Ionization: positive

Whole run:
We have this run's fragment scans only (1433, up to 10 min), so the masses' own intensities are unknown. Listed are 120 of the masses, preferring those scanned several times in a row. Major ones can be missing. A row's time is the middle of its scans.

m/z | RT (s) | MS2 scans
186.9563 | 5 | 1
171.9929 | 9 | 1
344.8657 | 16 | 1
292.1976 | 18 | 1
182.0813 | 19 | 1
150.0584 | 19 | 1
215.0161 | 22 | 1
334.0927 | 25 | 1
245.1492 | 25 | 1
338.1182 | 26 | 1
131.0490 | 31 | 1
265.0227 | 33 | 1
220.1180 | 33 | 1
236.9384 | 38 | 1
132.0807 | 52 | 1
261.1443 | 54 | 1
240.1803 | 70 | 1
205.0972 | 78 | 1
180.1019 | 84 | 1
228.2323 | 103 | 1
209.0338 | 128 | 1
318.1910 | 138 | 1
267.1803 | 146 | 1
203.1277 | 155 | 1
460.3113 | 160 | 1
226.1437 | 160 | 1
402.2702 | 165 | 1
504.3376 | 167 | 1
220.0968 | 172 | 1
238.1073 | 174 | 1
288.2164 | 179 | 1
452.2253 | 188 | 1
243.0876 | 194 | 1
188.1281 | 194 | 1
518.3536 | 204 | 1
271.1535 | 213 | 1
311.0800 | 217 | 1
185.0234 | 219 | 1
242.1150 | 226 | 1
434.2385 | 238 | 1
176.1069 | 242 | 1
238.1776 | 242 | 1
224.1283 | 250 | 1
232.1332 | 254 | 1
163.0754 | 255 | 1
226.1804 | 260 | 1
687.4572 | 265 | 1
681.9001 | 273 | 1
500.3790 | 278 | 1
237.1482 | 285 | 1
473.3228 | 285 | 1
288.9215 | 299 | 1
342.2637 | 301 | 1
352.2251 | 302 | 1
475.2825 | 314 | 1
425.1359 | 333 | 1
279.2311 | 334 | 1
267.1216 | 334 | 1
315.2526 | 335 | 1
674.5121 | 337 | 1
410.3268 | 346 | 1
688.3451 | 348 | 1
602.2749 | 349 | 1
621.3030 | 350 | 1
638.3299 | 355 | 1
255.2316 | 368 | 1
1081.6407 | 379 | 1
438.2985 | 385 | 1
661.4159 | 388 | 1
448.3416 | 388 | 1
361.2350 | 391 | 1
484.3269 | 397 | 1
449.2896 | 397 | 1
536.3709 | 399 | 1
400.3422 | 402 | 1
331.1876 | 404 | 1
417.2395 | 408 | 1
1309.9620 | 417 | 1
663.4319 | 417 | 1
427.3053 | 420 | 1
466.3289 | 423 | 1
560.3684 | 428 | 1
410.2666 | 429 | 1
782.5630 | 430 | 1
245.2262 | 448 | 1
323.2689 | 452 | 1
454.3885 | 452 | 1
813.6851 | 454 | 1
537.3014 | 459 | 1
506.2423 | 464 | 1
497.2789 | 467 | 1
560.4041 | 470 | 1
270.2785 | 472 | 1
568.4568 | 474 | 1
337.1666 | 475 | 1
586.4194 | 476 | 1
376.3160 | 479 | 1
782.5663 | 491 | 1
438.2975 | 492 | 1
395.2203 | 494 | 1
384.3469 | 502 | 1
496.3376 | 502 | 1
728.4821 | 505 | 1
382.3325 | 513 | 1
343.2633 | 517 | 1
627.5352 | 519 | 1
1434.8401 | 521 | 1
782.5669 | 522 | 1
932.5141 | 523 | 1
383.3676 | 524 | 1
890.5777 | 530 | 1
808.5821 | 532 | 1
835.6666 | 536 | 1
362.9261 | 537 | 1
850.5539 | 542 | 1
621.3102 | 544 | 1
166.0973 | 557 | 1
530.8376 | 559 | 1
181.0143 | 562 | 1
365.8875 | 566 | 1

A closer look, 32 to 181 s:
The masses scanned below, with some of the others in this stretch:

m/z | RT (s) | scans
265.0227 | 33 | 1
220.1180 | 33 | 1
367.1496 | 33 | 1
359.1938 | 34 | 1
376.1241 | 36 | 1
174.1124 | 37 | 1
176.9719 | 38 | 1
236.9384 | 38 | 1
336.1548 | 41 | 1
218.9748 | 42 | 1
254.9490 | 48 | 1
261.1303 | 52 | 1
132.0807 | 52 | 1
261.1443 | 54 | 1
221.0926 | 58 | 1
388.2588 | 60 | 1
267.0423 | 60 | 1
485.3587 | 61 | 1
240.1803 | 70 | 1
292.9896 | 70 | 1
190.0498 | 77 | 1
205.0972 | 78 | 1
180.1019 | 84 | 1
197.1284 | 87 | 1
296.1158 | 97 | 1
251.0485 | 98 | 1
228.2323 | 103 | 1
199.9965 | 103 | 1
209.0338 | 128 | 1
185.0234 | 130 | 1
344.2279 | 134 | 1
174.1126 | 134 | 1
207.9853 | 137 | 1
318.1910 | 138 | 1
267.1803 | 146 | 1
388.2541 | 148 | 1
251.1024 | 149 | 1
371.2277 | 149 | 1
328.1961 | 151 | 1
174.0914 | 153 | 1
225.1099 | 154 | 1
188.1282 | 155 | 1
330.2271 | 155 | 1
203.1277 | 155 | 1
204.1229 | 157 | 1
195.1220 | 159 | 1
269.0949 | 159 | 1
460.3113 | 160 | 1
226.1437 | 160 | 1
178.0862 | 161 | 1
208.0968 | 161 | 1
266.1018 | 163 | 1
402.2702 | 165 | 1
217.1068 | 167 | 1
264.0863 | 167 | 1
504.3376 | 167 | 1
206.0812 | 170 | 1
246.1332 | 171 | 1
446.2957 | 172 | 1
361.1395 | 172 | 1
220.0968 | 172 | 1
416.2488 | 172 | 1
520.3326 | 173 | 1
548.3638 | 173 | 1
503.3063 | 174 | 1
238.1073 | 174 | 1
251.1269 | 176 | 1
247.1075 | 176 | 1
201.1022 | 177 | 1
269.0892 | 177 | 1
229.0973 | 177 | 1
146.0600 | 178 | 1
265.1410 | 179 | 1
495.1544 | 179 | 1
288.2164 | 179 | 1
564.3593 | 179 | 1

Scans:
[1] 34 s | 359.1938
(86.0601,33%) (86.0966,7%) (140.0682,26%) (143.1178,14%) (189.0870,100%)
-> Ion C15H27N4O6+, likely [M+H]+ of C15H26N4O6; structure open.
Possible structures for C15H26N4O6 [M+H]+ (probability):
- CC(C)CC(NC(=O)CN)C(=O)N1CC(O)CC1C(=O)NCC(=O)O (in silico): 10%
- CCC(C)C(NC(=O)CN)C(=O)N1CC(O)CC1C(=O)NCC(=O)O (in silico): 4%
- none of these: 86%
Peak formulas, by exact mass:
- 86.0601 C4H8NO+
- 86.0966 C5H12N+
- 143.1178 C7H15N2O+
- 189.0870 C7H13N2O4+

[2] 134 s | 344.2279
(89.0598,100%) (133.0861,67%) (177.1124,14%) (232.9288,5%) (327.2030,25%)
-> Best structure, with high confidence: heptaethylene glycol, OCCOCCOCCOCCOCCOCCOCCO (C14H30O8, [M+NH4]+). Class: Organooxygen compounds.
Possible structures for C14H30O8 [M+NH4]+ (probability):
- heptaethylene glycol, OCCOCCOCCOCCOCCOCCOCCO: 95%
- none of these: 5%
Peak formulas, by exact mass:
- 89.0598 C4H9O2+ (*CCOCCO)
- 133.0861 C6H13O3+ (*CCOCCOCCO)
- 177.1124 C8H17O4+ (*CCOCCOCCOCCO)

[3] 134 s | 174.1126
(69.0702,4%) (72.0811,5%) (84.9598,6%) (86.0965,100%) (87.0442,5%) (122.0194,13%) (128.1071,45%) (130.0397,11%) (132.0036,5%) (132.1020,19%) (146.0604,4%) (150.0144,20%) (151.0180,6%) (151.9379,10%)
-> Ion C8H16NO3+, likely [M+H]+ of C8H15NO3; structure open.
Possible structures for C8H15NO3 [M+H]+ (probability):
- N-acetyl-l-leucine, CC(=O)NC(CC(C)C)C(=O)O: 19%
- N-Acetyl-allo-isoleucine, CCC(C)C(NC(C)=O)C(=O)O: 12%
- N-acetyl-d-norleucine, CCCCC(NC(C)=O)C(=O)O: 10%
- none of these: 59%
Peak formulas, by exact mass:
- 69.0702 C5H9+
- 72.0811 C4H10N+
- 86.0965 C5H12N+ loss of C3H4O3
- 87.0442 C4H7O2+ loss of C4H9NO
- 128.1071 C7H14NO+ loss of CH2O2
- 132.1020 C6H14NO2+ loss of C2H2O

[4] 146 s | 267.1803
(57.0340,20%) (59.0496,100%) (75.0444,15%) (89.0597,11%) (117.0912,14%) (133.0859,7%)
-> Ion C12H27O6+, likely [M+H]+ of C12H26O6; structure open.
Possible structures for C12H26O6 [M+H]+ (probability):
- 3-[2-[2-(2-hydroxypropoxy)propoxy]propoxy]propane-1,2-diol, CC(O)COC(C)COC(C)COCC(O)CO: 16%
- CC(CO)OCC(C)OCC(C)OCC(O)CO: 12%
- OCCCOCCCOCCCOCC(O)CO (in silico): 7%
- CC(O)COC(CO)COC(C)COC(C)CO (in silico): 3%
- none of these: 62%
Peak formulas, by exact mass:
- 57.0340 C3H5O+
- 59.0496 C3H7O+
- 75.0444 C3H7O2+
- 89.0597 C4H9O2+
- 117.0912 C6H13O2+
- 133.0859 C6H13O3+

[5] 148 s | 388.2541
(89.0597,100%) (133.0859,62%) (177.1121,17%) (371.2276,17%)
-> [M+NH4]+ of C16H34O9, probably Octaethylene glycol, OCCOCCOCCOCCOCCOCCOCCOCCO.
Possible structures for C16H34O9 [M+NH4]+ (probability):
- Octaethylene glycol, OCCOCCOCCOCCOCCOCCOCCOCCO: 73%
- none of these: 27%
Peak formulas, by exact mass:
- 89.0597 C4H9O2+ (*CCOCCO)
- 133.0859 C6H13O3+ (*CCOCCOCCO)
- 177.1121 C8H17O4+ (*CCOCCOCCOCCO)
- 371.2276 C16H35O9+ loss of NH3

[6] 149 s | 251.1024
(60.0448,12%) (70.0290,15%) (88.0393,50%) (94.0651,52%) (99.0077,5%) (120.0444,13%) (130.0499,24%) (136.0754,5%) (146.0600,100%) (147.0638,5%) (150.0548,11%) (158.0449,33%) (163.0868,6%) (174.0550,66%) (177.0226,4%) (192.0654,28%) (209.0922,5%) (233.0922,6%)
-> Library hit: CC(=O)NC(CC(=O)c1ccccc1N)C(=O)O; C12H14N2O4; [M+H]+.
Peak formulas, by exact mass:
- 60.0448 C2H6NO+
- 70.0290 C3H4NO+
- 88.0393 C3H6NO2+
- 94.0651 C6H8N+ (*c1ccccc1N)
- 99.0077 C4H3O3+
- 120.0444 C7H6NO+ (*C(=O)c1ccccc1N)
- 130.0499 C5H8NO3+ (*CC(NC(C)=O)C(=O)O)
- 136.0754 C8H10NO+ (*CC(=O)c1ccccc1N)
- 146.0600 C9H8NO+
- 150.0548 C8H8NO2+
- 158.0449 C6H8NO4+ (*C(=O)CC(NC(C)=O)C(=O)O)
- 163.0868 C9H11N2O+ loss of C3H4O3
- 174.0550 C10H8NO2+ loss of C2H7NO2
- 192.0654 C10H10NO3+ (*C(CC(=O)c1ccccc1N)C(=O)O)
- 209.0922 C10H13N2O3+ loss of C2H2O
- 233.0922 C12H13N2O3+ loss of H2O

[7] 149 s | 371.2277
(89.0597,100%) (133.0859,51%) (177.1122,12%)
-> Appears at about the same time as scan 5, and the two masses fit one molecule, C16H34O9, as [M+NH4]+ there and [M+H]+ here. So this ion is probably C16H35O9+.
Peak formulas, by exact mass:
- 89.0597 C4H9O2+
- 133.0859 C6H13O3+
- 177.1122 C8H17O4+

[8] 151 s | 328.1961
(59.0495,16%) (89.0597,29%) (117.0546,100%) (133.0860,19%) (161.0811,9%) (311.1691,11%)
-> Ion C13H30NO8+, likely [M+NH4]+ of C13H26O8; structure open. Class: Carboxylic acids and derivatives.
Possible structures for C13H26O8 [M+NH4]+ (probability):
- COC(=O)COCCOCCOCCOCCOCCO: 23%
- none of these: 77%
Peak formulas, by exact mass:
- 59.0495 C3H7O+
- 89.0597 C4H9O2+
- 117.0546 C5H9O3+
- 133.0860 C6H13O3+
- 161.0811 C7H13O4+
- 311.1691 C13H27O8+ loss of NH3

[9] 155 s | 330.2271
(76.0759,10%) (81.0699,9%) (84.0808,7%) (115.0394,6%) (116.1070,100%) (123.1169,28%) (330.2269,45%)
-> Ion C17H32NO5+, likely [M+H]+ of C17H31NO5; structure open.
Possible structures for C17H31NO5 [M+H]+ (probability):
- COCCN1C(C)(C)CC(OC(=O)CCCC(=O)O)CC1(C)C (in silico): 9%
- COCCN1C(C)(C)CC(OC(=O)CCC(=O)OC)CC1(C)C (in silico): 6%
- none of these: 85%
Peak formulas, by exact mass:
- 76.0759 C3H10NO+
- 81.0699 C6H9+
- 84.0808 C5H10N+
- 115.0394 C5H7O3+
- 116.1070 C6H14NO+
- 123.1169 C9H15+
- 330.2269 C17H32NO5+ (precursor)

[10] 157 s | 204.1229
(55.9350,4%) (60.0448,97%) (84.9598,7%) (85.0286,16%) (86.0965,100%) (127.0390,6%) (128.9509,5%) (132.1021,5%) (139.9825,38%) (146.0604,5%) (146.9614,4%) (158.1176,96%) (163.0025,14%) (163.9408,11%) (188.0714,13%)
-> Ion formula C9H18NO4+; adduct and structure open.
Peak formulas, by exact mass:
- 60.0448 C2H6NO+
- 85.0286 C4H5O2+
- 86.0965 C5H12N+
- 127.0390 C6H7O3+
- 132.1021 C6H14NO2+ loss of C3H4O2
- 158.1176 C8H16NO2+ loss of CH2O2

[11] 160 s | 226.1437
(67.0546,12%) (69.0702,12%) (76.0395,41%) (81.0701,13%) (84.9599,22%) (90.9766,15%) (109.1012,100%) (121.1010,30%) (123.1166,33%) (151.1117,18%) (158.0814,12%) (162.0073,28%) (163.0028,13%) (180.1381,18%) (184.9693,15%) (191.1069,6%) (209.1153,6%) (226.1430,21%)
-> Ion formula C12H20NO3+; adduct and structure open.
Peak formulas, by exact mass:
- 67.0546 C5H7+
- 69.0702 C5H9+
- 76.0395 C2H6NO2+
- 81.0701 C6H9+
- 109.1012 C8H13+
- 121.1010 C9H13+
- 123.1166 C9H15+
- 151.1117 C10H15O+ loss of C2H5NO2
- 158.0814 C7H12NO3+ loss of C5H8
- 180.1381 C11H18NO+ loss of CH2O2
- 191.1069 C12H15O2+ loss of H2O + NH3
- 226.1430 C12H20NO3+ (precursor)

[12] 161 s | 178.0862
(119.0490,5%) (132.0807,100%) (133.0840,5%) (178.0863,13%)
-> Ion C10H12NO2+, likely [M+H]+ of C10H11NO2; structure open.
Possible structures for C10H11NO2 [M+H]+ (probability):
- 1,2,3,4-Tetrahydroisoquinoline-3-carboxylic acid, O=C(O)C1Cc2ccccc2CN1: 12%
- O=C(O)C1NCCc2ccccc21: 3%
- none of these: 85%
Peak formulas, by exact mass:
- 119.0490 C8H7O+ loss of C2H5NO
- 132.0807 C9H10N+ loss of CH2O2
- 178.0863 C10H12NO2+ (precursor)

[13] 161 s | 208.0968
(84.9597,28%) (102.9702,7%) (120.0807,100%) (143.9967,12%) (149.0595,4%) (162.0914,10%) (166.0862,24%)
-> [M+H]+ of N-acetylphenylalanine (C11H13NO3); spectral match. CC(=O)NC(Cc1ccccc1)C(=O)O.
Peak formulas, by exact mass:
- 120.0807 C8H10N+ phenylalanine immonium
- 149.0595 C9H9O2+ (*C(Cc1ccccc1)C(=O)O)
- 162.0914 C10H12NO+ loss of CH2O2
- 166.0862 C9H12NO2+ loss of C2H2O

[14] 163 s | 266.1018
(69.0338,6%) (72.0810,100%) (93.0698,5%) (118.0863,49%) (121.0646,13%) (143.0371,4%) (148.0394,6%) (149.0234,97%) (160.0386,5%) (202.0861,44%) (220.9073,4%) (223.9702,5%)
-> Ion C13H16NO5+, likely [M+H]+ of C13H15NO5; structure open.
Possible structures for C13H15NO5 [M+H]+ (probability):
- 2-(1-carboxybutylcarbamoyl)benzoic acid, CCCC(NC(=O)c1ccccc1C(=O)O)C(=O)O: 18%
- 2-[(1-carboxy-2-methylpropyl)carbamoyl]benzoic acid, CC(C)C(NC(=O)c1ccccc1C(=O)O)C(=O)O: 10%
- none of these: 72%
Peak formulas, by exact mass:
- 69.0338 C4H5O+
- 72.0810 C4H10N+
- 93.0698 C7H9+
- 118.0863 C5H12NO2+
- 121.0646 C8H9O+
- 148.0394 C8H6NO2+
- 149.0234 C8H5O3+
- 160.0386 C9H6NO2+
- 202.0861 C12H12NO2+ loss of CH2O2 + H2O

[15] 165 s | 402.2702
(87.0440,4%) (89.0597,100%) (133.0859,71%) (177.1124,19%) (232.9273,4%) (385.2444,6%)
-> Ion C17H40NO9+, likely [M+NH4]+ of C17H36O9; structure open.
Possible structures for C17H36O9 [M+NH4]+ (probability):
- COCCOCCOCCOCCOCCOCCOCCOCCO: 23%
- OCCOCCOCCOCCCOCCOCCOCCOCCO (in silico): 6%
- OCCOCCOCCCOCCOCCOCCOCCOCCO (in silico): 3%
- none of these: 68%
Peak formulas, by exact mass:
- 87.0440 C4H7O2+
- 89.0597 C4H9O2+
- 133.0859 C6H13O3+
- 177.1124 C8H17O4+
- 385.2444 C17H37O9+ loss of NH3

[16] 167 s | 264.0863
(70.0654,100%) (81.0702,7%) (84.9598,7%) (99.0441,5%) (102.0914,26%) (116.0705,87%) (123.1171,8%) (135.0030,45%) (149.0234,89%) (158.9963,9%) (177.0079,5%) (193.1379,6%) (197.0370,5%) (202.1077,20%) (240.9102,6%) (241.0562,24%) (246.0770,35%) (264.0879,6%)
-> Ion C13H14NO5+, likely [M+H]+ of C13H13NO5; structure open.
Possible structures for C13H13NO5 [M+H]+ (probability):
- O=C(O)c1ccccc1C(=O)N1CCCC1C(=O)O (in silico): 22%
- none of these: 78%
Peak formulas, by exact mass:
- 70.0654 C4H8N+
- 81.0702 C6H9+
- 99.0441 C5H7O2+
- 116.0705 C5H10NO2+
- 149.0234 C8H5O3+
- 246.0770 C13H12NO4+ loss of H2O
- 264.0879 C13H14NO5+ (precursor)

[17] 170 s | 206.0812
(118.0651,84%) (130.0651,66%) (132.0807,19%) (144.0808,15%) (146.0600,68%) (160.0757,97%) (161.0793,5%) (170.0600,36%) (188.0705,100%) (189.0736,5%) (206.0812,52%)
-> [M+H]+, C11H11NO3, O=C(O)C(O)Cc1c[nH]c2ccccc12, Indolelactic acid [level 2].
Peak formulas, by exact mass:
- 118.0651 C8H8N+ (*c1c[nH]c2ccccc12)
- 130.0651 C9H8N+ indolylmethyl (quinolinium)
- 132.0807 C9H10N+ (*Cc1c[nH]c2ccccc12)
- 144.0808 C10H10N+ loss of CH2O3
- 146.0600 C9H8NO+ loss of C2H4O2
- 160.0757 C10H10NO+ loss of CH2O2
- 170.0600 C11H8NO+ loss of 2 H2O
- 188.0705 C11H10NO2+ loss of H2O
- 206.0812 C11H12NO3+ (precursor)

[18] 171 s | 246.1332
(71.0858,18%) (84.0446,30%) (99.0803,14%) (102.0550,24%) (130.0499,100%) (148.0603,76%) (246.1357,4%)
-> C11H19NO5, seen as [M+H]+. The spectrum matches Glu-C6:0, CCCCCC(=O)NC(CCC(=O)O)C(=O)O (MSI level 2).
Peak formulas, by exact mass:
- 84.0446 C4H6NO+
- 99.0803 C6H11O+ (*C(=O)CCCCC)
- 102.0550 C4H8NO2+
- 130.0499 C5H8NO3+
- 148.0603 C5H10NO4+ (*NC(CCC(=O)O)C(=O)O)
- 246.1357 C11H20NO5+ (precursor)

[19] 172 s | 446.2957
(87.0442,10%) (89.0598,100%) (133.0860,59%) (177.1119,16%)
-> Ion C19H44NO10+, likely [M+NH4]+ of C19H40O10; structure open. Class: Organooxygen compounds.
Possible structures for C19H40O10 [M+NH4]+ (probability):
- CC(O)COCCOCCOCCOCCOCCOCCOCCOCCO: 27%
- CC(CO)OCCOCCOCCOCCOCCOCCOCCOCCO (in silico): 9%
- nonaethylene glycol monomethyl ether, COCCOCCOCCOCCOCCOCCOCCOCCOCCO: 7%
- OCCCOCCOCCOCCOCCOCCOCCOCCOCCO (in silico): 4%
- none of these: 53%
Peak formulas, by exact mass:
- 87.0442 C4H7O2+
- 89.0598 C4H9O2+
- 133.0860 C6H13O3+
- 177.1119 C8H17O4+

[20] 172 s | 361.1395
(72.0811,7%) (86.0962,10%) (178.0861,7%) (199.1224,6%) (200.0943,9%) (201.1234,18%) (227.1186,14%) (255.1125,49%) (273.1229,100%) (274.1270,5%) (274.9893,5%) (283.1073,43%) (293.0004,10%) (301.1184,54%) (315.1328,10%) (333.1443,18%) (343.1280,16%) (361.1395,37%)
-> Ion C18H21N2O6+, likely [M+H]+ of C18H20N2O6; structure open.
Possible structures for C18H20N2O6 [M+H]+ (probability):
- CC1=C(CCC(=O)O)C(=Cc2[nH]c(C=O)c(C)c2CCC(=O)O)NC1=O (in silico): 9%
- Cc1c(-c2[nH]c(C=O)c(CCC(=O)O)c2C)[nH]c(C=O)c1CCC(=O)O (in silico): 3%
- Cc1c(C=O)[nH]c(-c2[nH]c(C=O)c(C)c2CCC(=O)O)c1CCC(=O)O (in silico): 3%
- none of these: 85%
Peak formulas, by exact mass:
- 72.0811 C4H10N+
- 86.0962 C5H12N+
- 178.0861 C10H12NO2+
- 199.1224 C13H15N2+
- 227.1186 C14H15N2O+
- 255.1125 C15H15N2O2+
- 273.1229 C15H17N2O3+ loss of C3H4O3
- 283.1073 C16H15N2O3+ loss of C2H6O3
- 301.1184 C16H17N2O4+ loss of C2H4O2
- 315.1328 C17H19N2O4+ loss of CH2O2
- 333.1443 C17H21N2O5+ loss of CO
- 343.1280 C18H19N2O5+ loss of H2O
- 361.1395 C18H21N2O6+ (precursor)

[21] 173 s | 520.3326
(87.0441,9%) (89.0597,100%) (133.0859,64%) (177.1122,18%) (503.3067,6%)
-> Level 2: undecaethylene glycol | C22H46O12 | [M+NH4]+ | OCCOCCOCCOCCOCCOCCOCCOCCOCCOCCOCCO.
Peak formulas, by exact mass:
- 87.0441 C4H7O2+
- 89.0597 C4H9O2+ (*CCOCCO)
- 133.0859 C6H13O3+ (*CCOCCOCCO)
- 177.1122 C8H17O4+ (*CCOCCOCCOCCO)
- 503.3067 C22H47O12+ loss of NH3

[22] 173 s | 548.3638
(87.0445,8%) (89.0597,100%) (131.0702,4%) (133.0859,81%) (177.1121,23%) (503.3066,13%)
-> Ion C24H54NO12+, likely [M+NH4]+ of C24H50O12; structure open.
Possible structures for C24H50O12 [M+NH4]+ (probability):
- CCOCCOCCOCCOCCOCCOCCOCCOCCOCCOCCOCCO (in silico): 13%
- none of these: 87%
Peak formulas, by exact mass:
- 87.0445 C4H7O2+
- 89.0597 C4H9O2+
- 131.0702 C6H11O3+
- 133.0859 C6H13O3+
- 177.1121 C8H17O4+
- 503.3066 C22H47O12+ loss of C2H7N

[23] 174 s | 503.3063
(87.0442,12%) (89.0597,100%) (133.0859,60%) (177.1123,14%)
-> Appears at about the same time as scan 21, and the two masses fit one molecule, C22H46O12, as [M+NH4]+ there and [M+H]+ here. Putatively undecaethylene glycol (C22H46O12, [M+H]+): OCCOCCOCCOCCOCCOCCOCCOCCOCCOCCOCCO.
Peak formulas, by exact mass:
- 87.0442 C4H7O2+
- 89.0597 C4H9O2+ (*CCOCCO)
- 133.0859 C6H13O3+ (*CCOCCOCCO)
- 177.1123 C8H17O4+ (*CCOCCOCCOCCO)

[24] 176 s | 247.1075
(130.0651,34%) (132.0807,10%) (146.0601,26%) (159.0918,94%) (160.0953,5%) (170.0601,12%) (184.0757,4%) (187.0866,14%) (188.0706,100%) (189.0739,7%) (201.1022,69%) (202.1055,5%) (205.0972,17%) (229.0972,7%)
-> Level 2: N-Acetyltryptophan | C13H14N2O3 | [M+H]+ | CC(=O)NC(Cc1c[nH]c2ccccc12)C(=O)O No standard was run, so an isomer is possible.
Peak formulas, by exact mass:
- 130.0651 C9H8N+ indolylmethyl (quinolinium)
- 132.0807 C9H10N+ (*Cc1c[nH]c2ccccc12)
- 146.0601 C9H8NO+
- 159.0918 C10H11N2+ tryptophan immonium
- 170.0601 C11H8NO+ loss of C2H7NO2
- 184.0757 C12H10NO+ loss of CH5NO2
- 187.0866 C11H11N2O+ loss of C2H4O2
- 188.0706 C11H10NO2+ (*C(Cc1c[nH]c2ccccc12)C(=O)O)
- 201.1022 C12H13N2O+ loss of CH2O2
- 205.0972 C11H13N2O2+ loss of C2H2O
- 229.0972 C13H13N2O2+ loss of H2O

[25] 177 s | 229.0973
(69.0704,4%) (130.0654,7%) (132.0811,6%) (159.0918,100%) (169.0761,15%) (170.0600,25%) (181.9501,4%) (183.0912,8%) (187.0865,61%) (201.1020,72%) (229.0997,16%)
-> Comes out with scan 24, and together they fit one molecule, C13H14N2O3, as [M+H]+ there and [M+H-H2O]+ here. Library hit: N-Acetyltryptophan; C13H14N2O3; [M+H-H2O]+; CC(=O)NC(Cc1c[nH]c2ccccc12)C(=O)O.
Peak formulas, by exact mass:
- 130.0654 C9H8N+ indolylmethyl (quinolinium)
- 132.0811 C9H10N+ (*Cc1c[nH]c2ccccc12)
- 159.0918 C10H11N2+ tryptophan immonium
- 169.0761 C11H9N2+ loss of C2H4O2
- 170.0600 C11H8NO+ loss of C2H5NO
- 183.0912 C12H11N2+ loss of CH2O2
- 187.0865 C11H11N2O+ loss of C2H2O
- 201.1020 C12H13N2O+ loss of CO
- 229.0997 C13H13N2O2+ (precursor)

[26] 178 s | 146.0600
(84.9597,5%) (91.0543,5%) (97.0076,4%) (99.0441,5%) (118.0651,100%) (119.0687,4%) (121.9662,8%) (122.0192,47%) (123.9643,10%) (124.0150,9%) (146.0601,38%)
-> Ion formula C9H8NO+; adduct and structure open.
Peak formulas, by exact mass:
- 91.0543 C7H7+ loss of C2HNO
- 118.0651 C8H8N+ loss of CO
- 146.0601 C9H8NO+ (precursor)

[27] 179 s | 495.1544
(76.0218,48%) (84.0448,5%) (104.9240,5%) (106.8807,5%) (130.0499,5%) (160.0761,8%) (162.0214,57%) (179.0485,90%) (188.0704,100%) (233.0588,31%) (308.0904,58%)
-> Ion C21H27N4O8S+, likely [M+H]+ of C21H26N4O8S; structure open.
Peak formulas, by exact mass:
- 76.0218 C2H6NS+
- 84.0448 C4H6NO+
- 130.0499 C5H8NO3+
- 160.0761 C10H10NO+
- 162.0214 C5H8NO3S+
- 188.0704 C11H10NO2+
- 308.0904 C10H18N3O6S+

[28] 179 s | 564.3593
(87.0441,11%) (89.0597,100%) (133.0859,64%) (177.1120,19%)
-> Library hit: dodecaethylene glycol; C24H50O13; [M+NH4]+; C(O)COCCOCCOCCOCCOCCOCCOCCOCCOCCOCCOCCO.
Peak formulas, by exact mass:
- 87.0441 C4H7O2+
- 89.0597 C4H9O2+ (*CCOCCO)
- 133.0859 C6H13O3+ (*CCOCCOCCO)
- 177.1120 C8H17O4+ (*CCOCCOCCOCCO)

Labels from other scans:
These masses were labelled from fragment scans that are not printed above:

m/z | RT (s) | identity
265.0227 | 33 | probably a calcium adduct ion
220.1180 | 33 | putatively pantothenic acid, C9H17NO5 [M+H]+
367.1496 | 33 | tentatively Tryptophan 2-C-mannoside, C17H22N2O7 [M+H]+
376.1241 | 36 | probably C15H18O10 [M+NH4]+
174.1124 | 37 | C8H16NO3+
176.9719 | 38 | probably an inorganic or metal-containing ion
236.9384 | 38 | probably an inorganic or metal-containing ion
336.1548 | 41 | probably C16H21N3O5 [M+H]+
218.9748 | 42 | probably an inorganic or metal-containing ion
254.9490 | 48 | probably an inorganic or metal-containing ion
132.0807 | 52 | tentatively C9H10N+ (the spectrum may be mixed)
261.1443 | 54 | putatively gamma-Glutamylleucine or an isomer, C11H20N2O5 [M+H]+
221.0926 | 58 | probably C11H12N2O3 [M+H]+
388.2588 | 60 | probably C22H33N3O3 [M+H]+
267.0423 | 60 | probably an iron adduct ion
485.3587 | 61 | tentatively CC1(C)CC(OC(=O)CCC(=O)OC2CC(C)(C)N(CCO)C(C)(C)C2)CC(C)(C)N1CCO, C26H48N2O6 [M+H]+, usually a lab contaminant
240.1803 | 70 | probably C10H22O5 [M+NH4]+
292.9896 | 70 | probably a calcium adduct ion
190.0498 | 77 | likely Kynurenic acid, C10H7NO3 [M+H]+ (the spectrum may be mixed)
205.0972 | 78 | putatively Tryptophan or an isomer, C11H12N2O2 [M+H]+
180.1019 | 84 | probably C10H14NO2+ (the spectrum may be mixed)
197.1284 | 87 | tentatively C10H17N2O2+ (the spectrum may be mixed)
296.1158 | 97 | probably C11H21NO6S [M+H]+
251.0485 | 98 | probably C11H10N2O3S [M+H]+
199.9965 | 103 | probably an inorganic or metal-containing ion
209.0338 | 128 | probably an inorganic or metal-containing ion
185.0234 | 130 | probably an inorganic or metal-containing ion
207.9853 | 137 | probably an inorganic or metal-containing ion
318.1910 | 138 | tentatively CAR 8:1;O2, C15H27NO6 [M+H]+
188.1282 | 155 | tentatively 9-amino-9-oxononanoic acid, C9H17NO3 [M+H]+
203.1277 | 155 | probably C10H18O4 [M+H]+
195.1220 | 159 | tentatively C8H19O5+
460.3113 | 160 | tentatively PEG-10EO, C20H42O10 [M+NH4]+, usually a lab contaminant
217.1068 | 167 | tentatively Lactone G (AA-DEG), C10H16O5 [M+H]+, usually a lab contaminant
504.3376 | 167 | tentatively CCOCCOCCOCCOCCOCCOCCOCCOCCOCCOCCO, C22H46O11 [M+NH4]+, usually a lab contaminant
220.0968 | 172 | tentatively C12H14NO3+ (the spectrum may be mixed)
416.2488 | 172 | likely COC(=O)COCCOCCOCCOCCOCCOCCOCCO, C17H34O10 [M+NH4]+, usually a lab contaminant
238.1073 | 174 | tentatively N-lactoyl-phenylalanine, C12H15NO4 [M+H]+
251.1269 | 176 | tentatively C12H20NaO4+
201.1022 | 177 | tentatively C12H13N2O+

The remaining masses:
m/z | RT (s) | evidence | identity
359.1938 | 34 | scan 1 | probably C15H26N4O6 [M+H]+
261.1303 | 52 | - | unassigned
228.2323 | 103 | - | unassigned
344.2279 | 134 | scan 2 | heptaethylene glycol, C14H30O8 [M+NH4]+, usually a lab contaminant
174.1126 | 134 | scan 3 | probably C8H15NO3 [M+H]+
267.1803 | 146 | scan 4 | probably C12H26O6 [M+H]+
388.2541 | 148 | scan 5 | likely Octaethylene glycol, C16H34O9 [M+NH4]+, usually a lab contaminant
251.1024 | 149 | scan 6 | putatively CC(=O)NC(CC(=O)c1ccccc1N)C(=O)O, C12H14N2O4 [M+H]+
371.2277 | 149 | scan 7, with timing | probably [M+H]+ of the molecule that gives 388.2541 (likely Octaethylene glycol), usually a lab contaminant
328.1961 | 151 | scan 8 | probably C13H26O8 [M+NH4]+
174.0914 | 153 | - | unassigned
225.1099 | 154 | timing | probably [M+Na]+ of the molecule that gives 203.1277 (C10H18O4)
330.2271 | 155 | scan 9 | probably C17H31NO5 [M+H]+
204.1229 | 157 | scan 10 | C9H18NO4+
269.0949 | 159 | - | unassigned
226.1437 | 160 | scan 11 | C12H20NO3+
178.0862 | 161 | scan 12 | probably C10H11NO2 [M+H]+
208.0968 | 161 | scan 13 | putatively N-acetylphenylalanine, C11H13NO3 [M+H]+
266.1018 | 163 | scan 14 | probably C13H15NO5 [M+H]+
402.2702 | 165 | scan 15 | probably C17H36O9 [M+NH4]+
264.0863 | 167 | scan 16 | probably C13H13NO5 [M+H]+
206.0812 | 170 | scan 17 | putatively Indolelactic acid, C11H11NO3 [M+H]+
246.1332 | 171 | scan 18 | putatively Glu-C6:0, C11H19NO5 [M+H]+
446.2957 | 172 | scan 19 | probably C19H40O10 [M+NH4]+
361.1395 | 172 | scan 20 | probably C18H20N2O6 [M+H]+
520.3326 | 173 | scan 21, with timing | probably [M+NH4]+ of the molecule that gives 503.3063 (putatively undecaethylene glycol), usually a lab contaminant
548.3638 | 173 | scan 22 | probably C24H50O12 [M+NH4]+, in a PEG-type series, so probably a contaminant
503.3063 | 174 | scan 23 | putatively undecaethylene glycol, C22H46O12 [M+H]+, usually a lab contaminant
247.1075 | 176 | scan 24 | putatively N-Acetyltryptophan, C13H14N2O3 [M+H]+
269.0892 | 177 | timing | probably [M+Na]+ of the molecule that gives 247.1075 (putatively N-Acetyltryptophan)
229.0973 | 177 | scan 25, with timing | probably [M+H-H2O]+ of the molecule that gives 247.1075 (putatively N-Acetyltryptophan)
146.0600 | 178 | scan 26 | C9H8NO+
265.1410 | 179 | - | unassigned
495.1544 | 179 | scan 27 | probably C21H26N4O8S [M+H]+
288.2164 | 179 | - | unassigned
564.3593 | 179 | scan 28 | putatively dodecaethylene glycol, C24H50O13 [M+NH4]+, usually a lab contaminant

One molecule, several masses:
- At 148 s, 2 masses probably come from one molecule, likely Octaethylene glycol (C16H34O9), usually a lab contaminant: 388.2541 [M+NH4]+ and 371.2277 [M+H]+.
- At 155 s, 2 masses probably come from one molecule, C10H18O4: 203.1277 [M+H]+ and 225.1099 [M+Na]+.
- At 174 s, 2 masses probably come from one molecule, putatively undecaethylene glycol (C22H46O12), usually a lab contaminant: 503.3063 [M+H]+ and 520.3326 [M+NH4]+.
- At 176 s, 3 masses probably come from one molecule, putatively N-Acetyltryptophan (C13H14N2O3): 247.1075 [M+H]+, 269.0892 [M+Na]+ and 229.0973 [M+H-H2O]+.